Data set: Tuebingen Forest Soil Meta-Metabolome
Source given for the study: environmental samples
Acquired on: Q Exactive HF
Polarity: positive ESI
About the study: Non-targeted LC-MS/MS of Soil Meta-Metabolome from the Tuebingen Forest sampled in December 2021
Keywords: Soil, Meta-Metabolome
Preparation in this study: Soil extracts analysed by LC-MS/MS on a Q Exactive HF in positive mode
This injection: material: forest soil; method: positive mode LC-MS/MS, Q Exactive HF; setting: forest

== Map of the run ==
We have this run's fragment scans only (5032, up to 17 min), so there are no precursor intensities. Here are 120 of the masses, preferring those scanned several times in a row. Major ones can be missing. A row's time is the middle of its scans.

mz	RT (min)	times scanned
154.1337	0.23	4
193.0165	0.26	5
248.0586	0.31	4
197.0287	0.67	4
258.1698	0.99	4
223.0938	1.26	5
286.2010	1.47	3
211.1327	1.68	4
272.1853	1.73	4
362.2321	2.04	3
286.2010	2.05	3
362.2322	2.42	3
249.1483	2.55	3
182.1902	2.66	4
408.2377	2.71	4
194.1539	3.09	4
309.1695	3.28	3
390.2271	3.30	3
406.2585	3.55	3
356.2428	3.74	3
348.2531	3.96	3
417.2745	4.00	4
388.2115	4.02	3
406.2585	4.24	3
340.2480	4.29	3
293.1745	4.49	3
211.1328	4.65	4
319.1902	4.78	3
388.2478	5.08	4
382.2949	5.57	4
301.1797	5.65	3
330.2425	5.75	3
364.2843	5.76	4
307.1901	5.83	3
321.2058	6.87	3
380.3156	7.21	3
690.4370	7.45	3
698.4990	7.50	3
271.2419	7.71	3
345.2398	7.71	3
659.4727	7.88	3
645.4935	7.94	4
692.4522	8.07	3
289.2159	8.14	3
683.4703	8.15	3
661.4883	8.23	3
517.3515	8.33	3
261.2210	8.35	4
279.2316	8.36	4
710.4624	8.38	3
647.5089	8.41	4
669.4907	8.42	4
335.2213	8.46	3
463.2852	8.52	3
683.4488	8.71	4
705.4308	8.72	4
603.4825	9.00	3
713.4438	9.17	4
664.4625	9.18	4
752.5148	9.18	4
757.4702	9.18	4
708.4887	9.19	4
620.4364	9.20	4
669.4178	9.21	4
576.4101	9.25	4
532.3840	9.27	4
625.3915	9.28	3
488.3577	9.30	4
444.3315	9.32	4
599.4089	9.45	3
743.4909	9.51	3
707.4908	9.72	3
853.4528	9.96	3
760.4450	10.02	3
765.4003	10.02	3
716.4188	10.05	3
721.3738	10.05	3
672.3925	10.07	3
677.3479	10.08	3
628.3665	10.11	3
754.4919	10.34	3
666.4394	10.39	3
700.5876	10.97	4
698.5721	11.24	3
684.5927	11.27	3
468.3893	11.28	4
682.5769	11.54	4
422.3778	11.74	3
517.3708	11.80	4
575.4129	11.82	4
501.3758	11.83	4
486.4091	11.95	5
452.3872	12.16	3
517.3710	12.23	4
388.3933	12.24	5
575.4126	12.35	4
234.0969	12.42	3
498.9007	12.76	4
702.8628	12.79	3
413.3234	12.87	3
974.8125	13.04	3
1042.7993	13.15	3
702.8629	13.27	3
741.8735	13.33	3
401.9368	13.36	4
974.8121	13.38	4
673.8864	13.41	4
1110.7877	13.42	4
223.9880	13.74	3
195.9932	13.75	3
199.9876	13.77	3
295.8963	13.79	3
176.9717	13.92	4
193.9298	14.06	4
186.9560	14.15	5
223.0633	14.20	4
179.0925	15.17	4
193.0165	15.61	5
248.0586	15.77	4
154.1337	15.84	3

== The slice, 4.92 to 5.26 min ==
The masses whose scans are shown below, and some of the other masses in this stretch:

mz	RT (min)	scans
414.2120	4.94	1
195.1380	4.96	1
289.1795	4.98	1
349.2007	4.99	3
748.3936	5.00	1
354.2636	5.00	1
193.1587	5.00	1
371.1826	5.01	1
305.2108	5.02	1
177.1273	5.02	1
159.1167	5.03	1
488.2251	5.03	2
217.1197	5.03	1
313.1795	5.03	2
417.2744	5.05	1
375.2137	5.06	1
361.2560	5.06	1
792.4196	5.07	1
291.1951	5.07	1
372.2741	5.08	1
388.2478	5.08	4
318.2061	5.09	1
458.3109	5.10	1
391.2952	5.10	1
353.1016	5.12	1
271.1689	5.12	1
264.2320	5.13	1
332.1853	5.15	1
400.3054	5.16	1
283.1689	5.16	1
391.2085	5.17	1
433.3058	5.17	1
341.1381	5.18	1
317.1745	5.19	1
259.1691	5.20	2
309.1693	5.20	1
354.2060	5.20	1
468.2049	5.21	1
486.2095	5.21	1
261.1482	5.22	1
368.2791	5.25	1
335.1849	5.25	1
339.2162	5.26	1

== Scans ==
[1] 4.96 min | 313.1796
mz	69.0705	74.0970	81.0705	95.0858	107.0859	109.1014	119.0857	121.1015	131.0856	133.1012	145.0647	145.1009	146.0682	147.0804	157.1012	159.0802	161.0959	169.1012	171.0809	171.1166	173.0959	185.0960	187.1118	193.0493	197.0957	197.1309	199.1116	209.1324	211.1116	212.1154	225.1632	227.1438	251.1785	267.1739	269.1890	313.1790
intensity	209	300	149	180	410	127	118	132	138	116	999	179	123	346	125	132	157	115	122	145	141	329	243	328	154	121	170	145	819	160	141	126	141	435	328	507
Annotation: Composition C20H25O3+; not identified further. Confidence 1.00.
Assigned peaks: 313.1790 precursor; 267.1739 C19H23O+; 227.1438 C16H19O+; 225.1632 C17H21+; 211.1116 C15H15O+; 209.1324 C16H17+; 199.1116 C14H15O+; 197.0957 C14H13O+; 187.1118 C13H15O+; 185.0960 C13H13O+; 173.0959 C12H13O+; 171.0809 C12H11O+; 169.1012 C13H13+; 161.0959 C11H13O+; 159.0802 C11H11O+; 145.0647 C10H9O+; 119.0857 C9H11+; 109.1014 C8H13+; 107.0859 C8H11+; 95.0858 C7H11+; 81.0705 C6H9+; 69.0705 C5H9+

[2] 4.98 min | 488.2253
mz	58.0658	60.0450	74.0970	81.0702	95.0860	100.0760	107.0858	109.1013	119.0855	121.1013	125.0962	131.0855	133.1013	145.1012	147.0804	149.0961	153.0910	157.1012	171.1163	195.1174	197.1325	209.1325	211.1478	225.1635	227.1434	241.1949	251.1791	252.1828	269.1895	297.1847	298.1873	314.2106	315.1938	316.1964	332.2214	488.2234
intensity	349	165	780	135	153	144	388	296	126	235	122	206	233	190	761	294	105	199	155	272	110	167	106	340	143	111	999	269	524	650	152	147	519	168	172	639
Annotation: Fragments with one fitting formula: 125.0962 C8H13O+, 119.0855 C9H11+, 109.1013 C8H13+, 107.0858 C8H11+, 100.0760 C5H10NO+, 95.0860 C7H11+, 81.0702 C6H9+, 74.0970 C4H12N+.

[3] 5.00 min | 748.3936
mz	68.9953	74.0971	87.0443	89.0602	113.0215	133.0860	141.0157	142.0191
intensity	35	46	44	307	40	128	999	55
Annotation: Fragments with one fitting formula: 89.0602 C4H9O2+.

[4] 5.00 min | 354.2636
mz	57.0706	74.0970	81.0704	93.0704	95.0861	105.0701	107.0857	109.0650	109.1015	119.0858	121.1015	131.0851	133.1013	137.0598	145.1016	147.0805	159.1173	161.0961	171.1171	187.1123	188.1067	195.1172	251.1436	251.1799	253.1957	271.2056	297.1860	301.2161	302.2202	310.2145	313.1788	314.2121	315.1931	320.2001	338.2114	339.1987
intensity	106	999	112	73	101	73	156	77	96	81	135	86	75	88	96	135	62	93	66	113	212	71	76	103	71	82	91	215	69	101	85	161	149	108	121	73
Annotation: Composition C20H36NO4+; not identified further. Confidence 0.99.
Assigned peaks: 310.2145 C18H30O4+•; 301.2161 C20H29O2+; 271.2056 C19H27O+; 253.1957 C19H25+; 251.1799 C19H23+; 188.1067 C12H14NO+; 187.1123 C13H15O+; 161.0961 C11H13O+; 137.0598 C8H9O2+; 119.0858 C9H11+; 109.1015 C8H13+; 109.0650 C7H9O+; 107.0857 C8H11+; 105.0701 C8H9+; 95.0861 C7H11+; 93.0704 C7H9+; 81.0704 C6H9+; 57.0706 C4H9+

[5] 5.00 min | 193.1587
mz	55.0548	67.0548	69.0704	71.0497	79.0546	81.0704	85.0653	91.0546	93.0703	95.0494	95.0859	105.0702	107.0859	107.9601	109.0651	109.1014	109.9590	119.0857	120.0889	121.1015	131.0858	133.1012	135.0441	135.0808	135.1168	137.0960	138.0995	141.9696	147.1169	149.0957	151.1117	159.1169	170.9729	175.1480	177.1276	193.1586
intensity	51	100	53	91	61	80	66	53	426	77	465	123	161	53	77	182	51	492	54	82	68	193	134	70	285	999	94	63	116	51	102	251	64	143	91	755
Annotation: Composition C13H21O+; not identified further. Confidence 1.00.
Assigned peaks: 193.1586 precursor; 177.1276 C12H17O+; 175.1480 C13H19+; 151.1117 C10H15O+; 137.0960 C9H13O+; 135.0808 C9H11O+; 119.0857 C9H11+; 109.1014 C8H13+; 109.0651 C7H9O+; 107.0859 C8H11+; 105.0702 C8H9+; 95.0859 C7H11+; 95.0494 C6H7O+; 93.0703 C7H9+; 91.0546 C7H7+; 85.0653 C5H9O+; 81.0704 C6H9+; 79.0546 C6H7+; 71.0497 C4H7O+; 69.0704 C5H9+; 67.0548 C5H7+; 55.0548 C4H7+

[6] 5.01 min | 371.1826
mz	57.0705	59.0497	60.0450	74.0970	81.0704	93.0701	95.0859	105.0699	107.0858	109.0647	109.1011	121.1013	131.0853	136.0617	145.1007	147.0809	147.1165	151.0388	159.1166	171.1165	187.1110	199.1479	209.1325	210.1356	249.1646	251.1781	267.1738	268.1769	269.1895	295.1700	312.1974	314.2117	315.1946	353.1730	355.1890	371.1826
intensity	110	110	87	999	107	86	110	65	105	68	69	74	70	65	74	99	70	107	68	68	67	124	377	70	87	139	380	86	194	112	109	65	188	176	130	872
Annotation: C20H28NaO5+; most likely C20H28O5 as [M+Na]+. No structure assigned. Confidence 0.95.
Assigned peaks: 371.1826 precursor; 353.1730 C20H26NaO4+; 295.1700 C20H23O2+; 269.1895 C19H25O+; 267.1738 C19H23O+; 249.1646 C19H21+; 209.1325 C16H17+; 199.1479 C15H19+; 187.1110 C13H15O+; 151.0388 C8H7O3+; 109.1011 C8H13+; 109.0647 C7H9O+; 107.0858 C8H11+; 105.0699 C8H9+; 95.0859 C7H11+; 93.0701 C7H9+; 81.0704 C6H9+; 59.0497 C3H7O+; 57.0705 C4H9+

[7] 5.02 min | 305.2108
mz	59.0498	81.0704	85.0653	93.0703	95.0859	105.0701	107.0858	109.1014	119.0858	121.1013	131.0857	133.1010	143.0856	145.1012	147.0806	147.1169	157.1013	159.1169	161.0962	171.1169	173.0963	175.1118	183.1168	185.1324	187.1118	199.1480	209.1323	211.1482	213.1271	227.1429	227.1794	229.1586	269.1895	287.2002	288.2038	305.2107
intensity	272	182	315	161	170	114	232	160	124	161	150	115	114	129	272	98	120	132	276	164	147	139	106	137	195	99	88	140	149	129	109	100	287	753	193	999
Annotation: Level 3: related to the [M+H-H2O]+ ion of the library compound, CC(CCC(=O)O)C1CCC2C3CC(=O)C4CC(O)CCC4(C)C3CCC12C, with -C5H8 (-68.0626 Da). 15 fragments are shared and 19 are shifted. Ion formula C19H29O3+. The formula is firmer than the structure.
Assigned peaks: 305.2107 precursor; 287.2002 C19H27O2+; 269.1895 C19H25O+; 229.1586 C16H21O+; 227.1794 C17H23+; 227.1429 C16H19O+; 211.1482 C16H19+; 199.1480 C15H19+; 185.1324 C14H17+; 175.1118 C12H15O+; 173.0963 C12H13O+; 161.0962 C11H13O+; 143.0856 C11H11+; 119.0858 C9H11+; 109.1014 C8H13+; 107.0858 C8H11+; 105.0701 C8H9+; 95.0859 C7H11+; 93.0703 C7H9+; 81.0704 C6H9+

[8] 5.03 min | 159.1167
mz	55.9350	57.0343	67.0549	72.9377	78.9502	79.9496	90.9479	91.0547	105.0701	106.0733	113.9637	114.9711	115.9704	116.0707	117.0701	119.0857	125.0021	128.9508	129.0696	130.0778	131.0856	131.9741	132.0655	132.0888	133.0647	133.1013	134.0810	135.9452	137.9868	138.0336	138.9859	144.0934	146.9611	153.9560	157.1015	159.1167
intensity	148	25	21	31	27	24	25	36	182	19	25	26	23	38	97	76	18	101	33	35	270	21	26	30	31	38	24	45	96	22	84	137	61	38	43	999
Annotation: Composition C12H15+; not identified further. Confidence 0.94.
Assigned peaks: 144.0934 C11H12+•; 130.0778 C10H10+•; 129.0696 C10H9+; 119.0857 C9H11+; 117.0701 C9H9+; 105.0701 C8H9+; 91.0547 C7H7+; 67.0549 C5H7+

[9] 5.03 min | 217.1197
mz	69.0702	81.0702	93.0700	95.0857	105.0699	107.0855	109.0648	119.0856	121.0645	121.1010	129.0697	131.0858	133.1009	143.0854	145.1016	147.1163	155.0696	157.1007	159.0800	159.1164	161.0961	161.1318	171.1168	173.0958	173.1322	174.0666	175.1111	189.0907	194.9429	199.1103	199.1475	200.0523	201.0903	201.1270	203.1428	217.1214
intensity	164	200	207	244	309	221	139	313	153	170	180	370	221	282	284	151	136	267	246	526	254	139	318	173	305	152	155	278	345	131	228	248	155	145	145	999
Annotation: Composition C12H18NaO2+; not identified further. This ion alone may not settle the call. Confidence 0.97.
Assigned peaks: 217.1214 precursor; 199.1103 C12H16NaO+; 175.1111 C12H15O+; 161.0961 C11H13O+; 143.0854 C11H11+; 129.0697 C10H9+; 121.0645 C8H9O+; 119.0856 C9H11+; 109.0648 C7H9O+; 107.0855 C8H11+; 105.0699 C8H9+; 95.0857 C7H11+; 93.0700 C7H9+; 81.0702 C6H9+; 69.0702 C5H9+

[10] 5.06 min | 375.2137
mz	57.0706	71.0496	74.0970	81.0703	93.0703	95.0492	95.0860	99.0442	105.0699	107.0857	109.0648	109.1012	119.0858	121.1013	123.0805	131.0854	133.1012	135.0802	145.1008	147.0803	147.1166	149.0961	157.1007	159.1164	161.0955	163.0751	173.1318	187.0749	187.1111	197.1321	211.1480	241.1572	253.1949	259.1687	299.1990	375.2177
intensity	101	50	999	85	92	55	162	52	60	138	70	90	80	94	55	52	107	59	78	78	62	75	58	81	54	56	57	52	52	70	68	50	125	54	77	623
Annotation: Fragments with one fitting formula: 135.0802 C9H11O+, 123.0805 C8H11O+, 119.0858 C9H11+, 109.1012 C8H13+, 109.0648 C7H9O+, 107.0857 C8H11+, 105.0699 C8H9+, 99.0442 C5H7O2+, 95.0860 C7H11+, 95.0492 C6H7O+, 93.0703 C7H9+, 81.0703 C6H9+, 74.0970 C4H12N+, 71.0496 C4H7O+.

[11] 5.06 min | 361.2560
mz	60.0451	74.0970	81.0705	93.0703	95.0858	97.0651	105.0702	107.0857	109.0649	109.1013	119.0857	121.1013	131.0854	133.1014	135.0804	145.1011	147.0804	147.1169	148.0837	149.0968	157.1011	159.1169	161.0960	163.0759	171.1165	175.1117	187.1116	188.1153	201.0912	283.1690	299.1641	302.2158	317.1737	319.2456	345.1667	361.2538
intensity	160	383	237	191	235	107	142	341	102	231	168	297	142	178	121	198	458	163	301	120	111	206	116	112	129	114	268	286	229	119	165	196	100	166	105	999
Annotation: Neutral losses: C2H2O to 319.2456. Fragments with one fitting formula: 161.0960 C11H13O+, 135.0804 C9H11O+, 119.0857 C9H11+, 109.1013 C8H13+, 109.0649 C7H9O+, 107.0857 C8H11+, 105.0702 C8H9+, 97.0651 C6H9O+, 95.0858 C7H11+, 93.0703 C7H9+, 74.0970 C4H12N+.

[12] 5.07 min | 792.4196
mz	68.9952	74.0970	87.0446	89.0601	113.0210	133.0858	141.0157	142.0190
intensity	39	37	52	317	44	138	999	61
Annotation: Fragments with one fitting formula: 89.0601 C4H9O2+, 87.0446 C4H7O2+.

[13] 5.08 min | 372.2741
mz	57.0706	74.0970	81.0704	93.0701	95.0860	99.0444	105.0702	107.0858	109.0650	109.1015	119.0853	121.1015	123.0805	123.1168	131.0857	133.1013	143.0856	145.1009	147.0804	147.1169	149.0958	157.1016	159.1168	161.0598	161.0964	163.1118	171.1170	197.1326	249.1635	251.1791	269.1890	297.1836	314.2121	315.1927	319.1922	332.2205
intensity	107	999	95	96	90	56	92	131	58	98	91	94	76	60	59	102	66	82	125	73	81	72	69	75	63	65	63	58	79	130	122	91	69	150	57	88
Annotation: Ion formula probably C20H38NO5+. Confidence 0.77.
Assigned peaks: 197.1326 C15H17+; 163.1118 C11H15O+; 161.0964 C11H13O+; 161.0598 C10H9O2+; 143.0856 C11H11+; 123.0805 C8H11O+; 119.0853 C9H11+; 109.1015 C8H13+; 109.0650 C7H9O+; 107.0858 C8H11+; 105.0702 C8H9+; 99.0444 C5H7O2+; 95.0860 C7H11+; 93.0701 C7H9+; 81.0704 C6H9+; 57.0706 C4H9+

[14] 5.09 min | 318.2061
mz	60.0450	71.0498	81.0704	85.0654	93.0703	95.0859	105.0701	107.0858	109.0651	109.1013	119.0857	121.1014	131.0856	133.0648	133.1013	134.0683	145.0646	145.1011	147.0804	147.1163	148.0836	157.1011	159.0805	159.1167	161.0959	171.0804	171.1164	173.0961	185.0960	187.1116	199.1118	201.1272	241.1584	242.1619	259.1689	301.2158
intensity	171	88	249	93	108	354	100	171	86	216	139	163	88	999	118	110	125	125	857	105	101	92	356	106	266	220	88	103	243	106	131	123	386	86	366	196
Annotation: Composition C19H28NO3+; not identified further. Confidence 1.00.
Assigned peaks: 259.1689 C17H23O2+; 241.1584 C17H21O+; 201.1272 C14H17O+; 199.1118 C14H15O+; 187.1116 C13H15O+; 185.0960 C13H13O+; 173.0961 C12H13O+; 171.0804 C12H11O+; 161.0959 C11H13O+; 159.0805 C11H11O+; 145.0646 C10H9O+; 133.0648 C9H9O+; 119.0857 C9H11+; 109.1013 C8H13+; 109.0651 C7H9O+; 107.0858 C8H11+; 105.0701 C8H9+; 95.0859 C7H11+; 93.0703 C7H9+; 85.0654 C5H9O+; 81.0704 C6H9+; 71.0498 C4H7O+

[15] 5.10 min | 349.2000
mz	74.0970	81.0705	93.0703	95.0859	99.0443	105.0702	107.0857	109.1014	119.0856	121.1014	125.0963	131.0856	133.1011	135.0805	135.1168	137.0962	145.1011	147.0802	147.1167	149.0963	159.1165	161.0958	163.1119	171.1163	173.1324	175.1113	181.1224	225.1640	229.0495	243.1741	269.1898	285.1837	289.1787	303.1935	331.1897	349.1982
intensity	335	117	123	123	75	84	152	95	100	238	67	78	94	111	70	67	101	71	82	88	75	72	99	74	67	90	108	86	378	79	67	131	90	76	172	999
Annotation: Neutral losses: H2O to 331.1897, C2H4O2 to 289.1787, CH2O2 + H2O to 285.1837. Fragments with one fitting formula: 163.1119 C11H15O+, 161.0958 C11H13O+, 137.0962 C9H13O+, 135.0805 C9H11O+, 125.0963 C8H13O+, 119.0856 C9H11+, 109.1014 C8H13+, 107.0857 C8H11+, 105.0702 C8H9+, 99.0443 C5H7O2+, 95.0859 C7H11+, 93.0703 C7H9+, 74.0970 C4H12N+.

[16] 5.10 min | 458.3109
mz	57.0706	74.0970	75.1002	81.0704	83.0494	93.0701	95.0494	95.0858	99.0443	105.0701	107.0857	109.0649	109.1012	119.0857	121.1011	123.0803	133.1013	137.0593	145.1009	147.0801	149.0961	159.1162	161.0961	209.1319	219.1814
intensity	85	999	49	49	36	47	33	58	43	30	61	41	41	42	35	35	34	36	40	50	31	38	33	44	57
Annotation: Ion formula probably C24H44NO7+. This ion alone may not settle the call. Confidence 0.83.
Assigned peaks: 209.1319 C16H17+; 119.0857 C9H11+; 109.1012 C8H13+; 109.0649 C7H9O+; 107.0857 C8H11+; 99.0443 C5H7O2+; 95.0858 C7H11+; 93.0701 C7H9+; 81.0704 C6H9+; 74.0970 C4H12N+; 57.0706 C4H9+

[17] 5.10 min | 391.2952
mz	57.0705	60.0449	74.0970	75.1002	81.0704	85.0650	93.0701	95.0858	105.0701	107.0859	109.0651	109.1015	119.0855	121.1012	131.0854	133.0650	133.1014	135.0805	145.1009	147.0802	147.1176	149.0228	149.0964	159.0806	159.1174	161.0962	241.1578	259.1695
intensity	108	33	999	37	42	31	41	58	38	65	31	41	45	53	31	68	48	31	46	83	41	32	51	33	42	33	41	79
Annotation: Candidate ion formulas, none certain: C23H39N2O3+, score 0.69. If right, neutral C23H38N2O3, [M+H]+. Assuming C23H39N2O3+: fragments: 259.1695 C17H23O2+, 133.0650 C9H9O+, 119.0855 C9H11+, 109.1015 C8H13+, 107.0859 C8H11+, 95.0858 C7H11+, 93.0701 C7H9+, 81.0704 C6H9+, 74.0970 C4H12N+, 57.0705 C4H9+.

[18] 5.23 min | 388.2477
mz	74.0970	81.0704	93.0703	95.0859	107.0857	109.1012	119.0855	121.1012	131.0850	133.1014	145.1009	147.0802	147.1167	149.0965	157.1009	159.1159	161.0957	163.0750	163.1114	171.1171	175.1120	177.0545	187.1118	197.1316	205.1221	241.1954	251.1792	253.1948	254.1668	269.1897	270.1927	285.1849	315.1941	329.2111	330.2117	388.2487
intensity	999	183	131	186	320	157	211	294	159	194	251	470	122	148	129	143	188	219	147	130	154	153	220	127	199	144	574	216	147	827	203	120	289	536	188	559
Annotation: Ion formula probably C23H34NO4+. Confidence 0.82.
Assigned peaks: 388.2487 precursor; 329.2111 C21H29O3+; 285.1849 C19H25O2+; 269.1897 C19H25O+; 254.1668 C18H22O+•; 253.1948 C19H25+; 251.1792 C19H23+; 241.1954 C18H25+; 205.1221 C13H17O2+; 187.1118 C13H15O+; 177.0545 C10H9O3+; 175.1120 C12H15O+; 163.1114 C11H15O+; 163.0750 C10H11O2+; 161.0957 C11H13O+; 119.0855 C9H11+; 109.1012 C8H13+; 107.0857 C8H11+; 95.0859 C7H11+; 93.0703 C7H9+; 81.0704 C6H9+; 74.0970 C4H12N+

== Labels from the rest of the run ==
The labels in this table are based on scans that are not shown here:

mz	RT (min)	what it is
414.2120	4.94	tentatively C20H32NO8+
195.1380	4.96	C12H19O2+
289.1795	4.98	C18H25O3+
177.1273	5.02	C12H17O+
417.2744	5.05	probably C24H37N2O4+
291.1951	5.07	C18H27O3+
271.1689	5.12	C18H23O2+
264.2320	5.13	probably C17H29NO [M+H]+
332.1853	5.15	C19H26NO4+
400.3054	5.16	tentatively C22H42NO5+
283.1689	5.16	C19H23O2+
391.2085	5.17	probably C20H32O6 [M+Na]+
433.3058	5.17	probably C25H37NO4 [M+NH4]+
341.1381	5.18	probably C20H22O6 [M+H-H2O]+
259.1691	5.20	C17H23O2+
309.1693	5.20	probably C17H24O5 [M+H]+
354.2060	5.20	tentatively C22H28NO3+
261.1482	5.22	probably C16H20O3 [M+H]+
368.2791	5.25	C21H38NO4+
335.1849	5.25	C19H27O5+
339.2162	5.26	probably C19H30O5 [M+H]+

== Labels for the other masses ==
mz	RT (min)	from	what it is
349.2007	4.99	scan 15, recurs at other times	not assigned (perhaps background, or a peak's tail)
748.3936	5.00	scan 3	not assigned
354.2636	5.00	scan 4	C20H36NO4+
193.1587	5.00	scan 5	C13H21O+
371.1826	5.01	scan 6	probably C20H28O5 [M+Na]+
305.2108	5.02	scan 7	C19H29O3+
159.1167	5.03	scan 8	C12H15+
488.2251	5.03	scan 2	not assigned
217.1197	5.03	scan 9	probably C12H18NaO2+
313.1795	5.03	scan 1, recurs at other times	C20H25O3+ (perhaps background, or a peak's tail)
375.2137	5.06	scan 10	not assigned
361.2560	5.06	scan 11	not assigned
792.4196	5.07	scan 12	not assigned
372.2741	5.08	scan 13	tentatively C20H38NO5+
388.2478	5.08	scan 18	tentatively C23H34NO4+
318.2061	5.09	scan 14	C19H28NO3+
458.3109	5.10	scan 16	tentatively C24H44NO7+
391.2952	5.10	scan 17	not assigned
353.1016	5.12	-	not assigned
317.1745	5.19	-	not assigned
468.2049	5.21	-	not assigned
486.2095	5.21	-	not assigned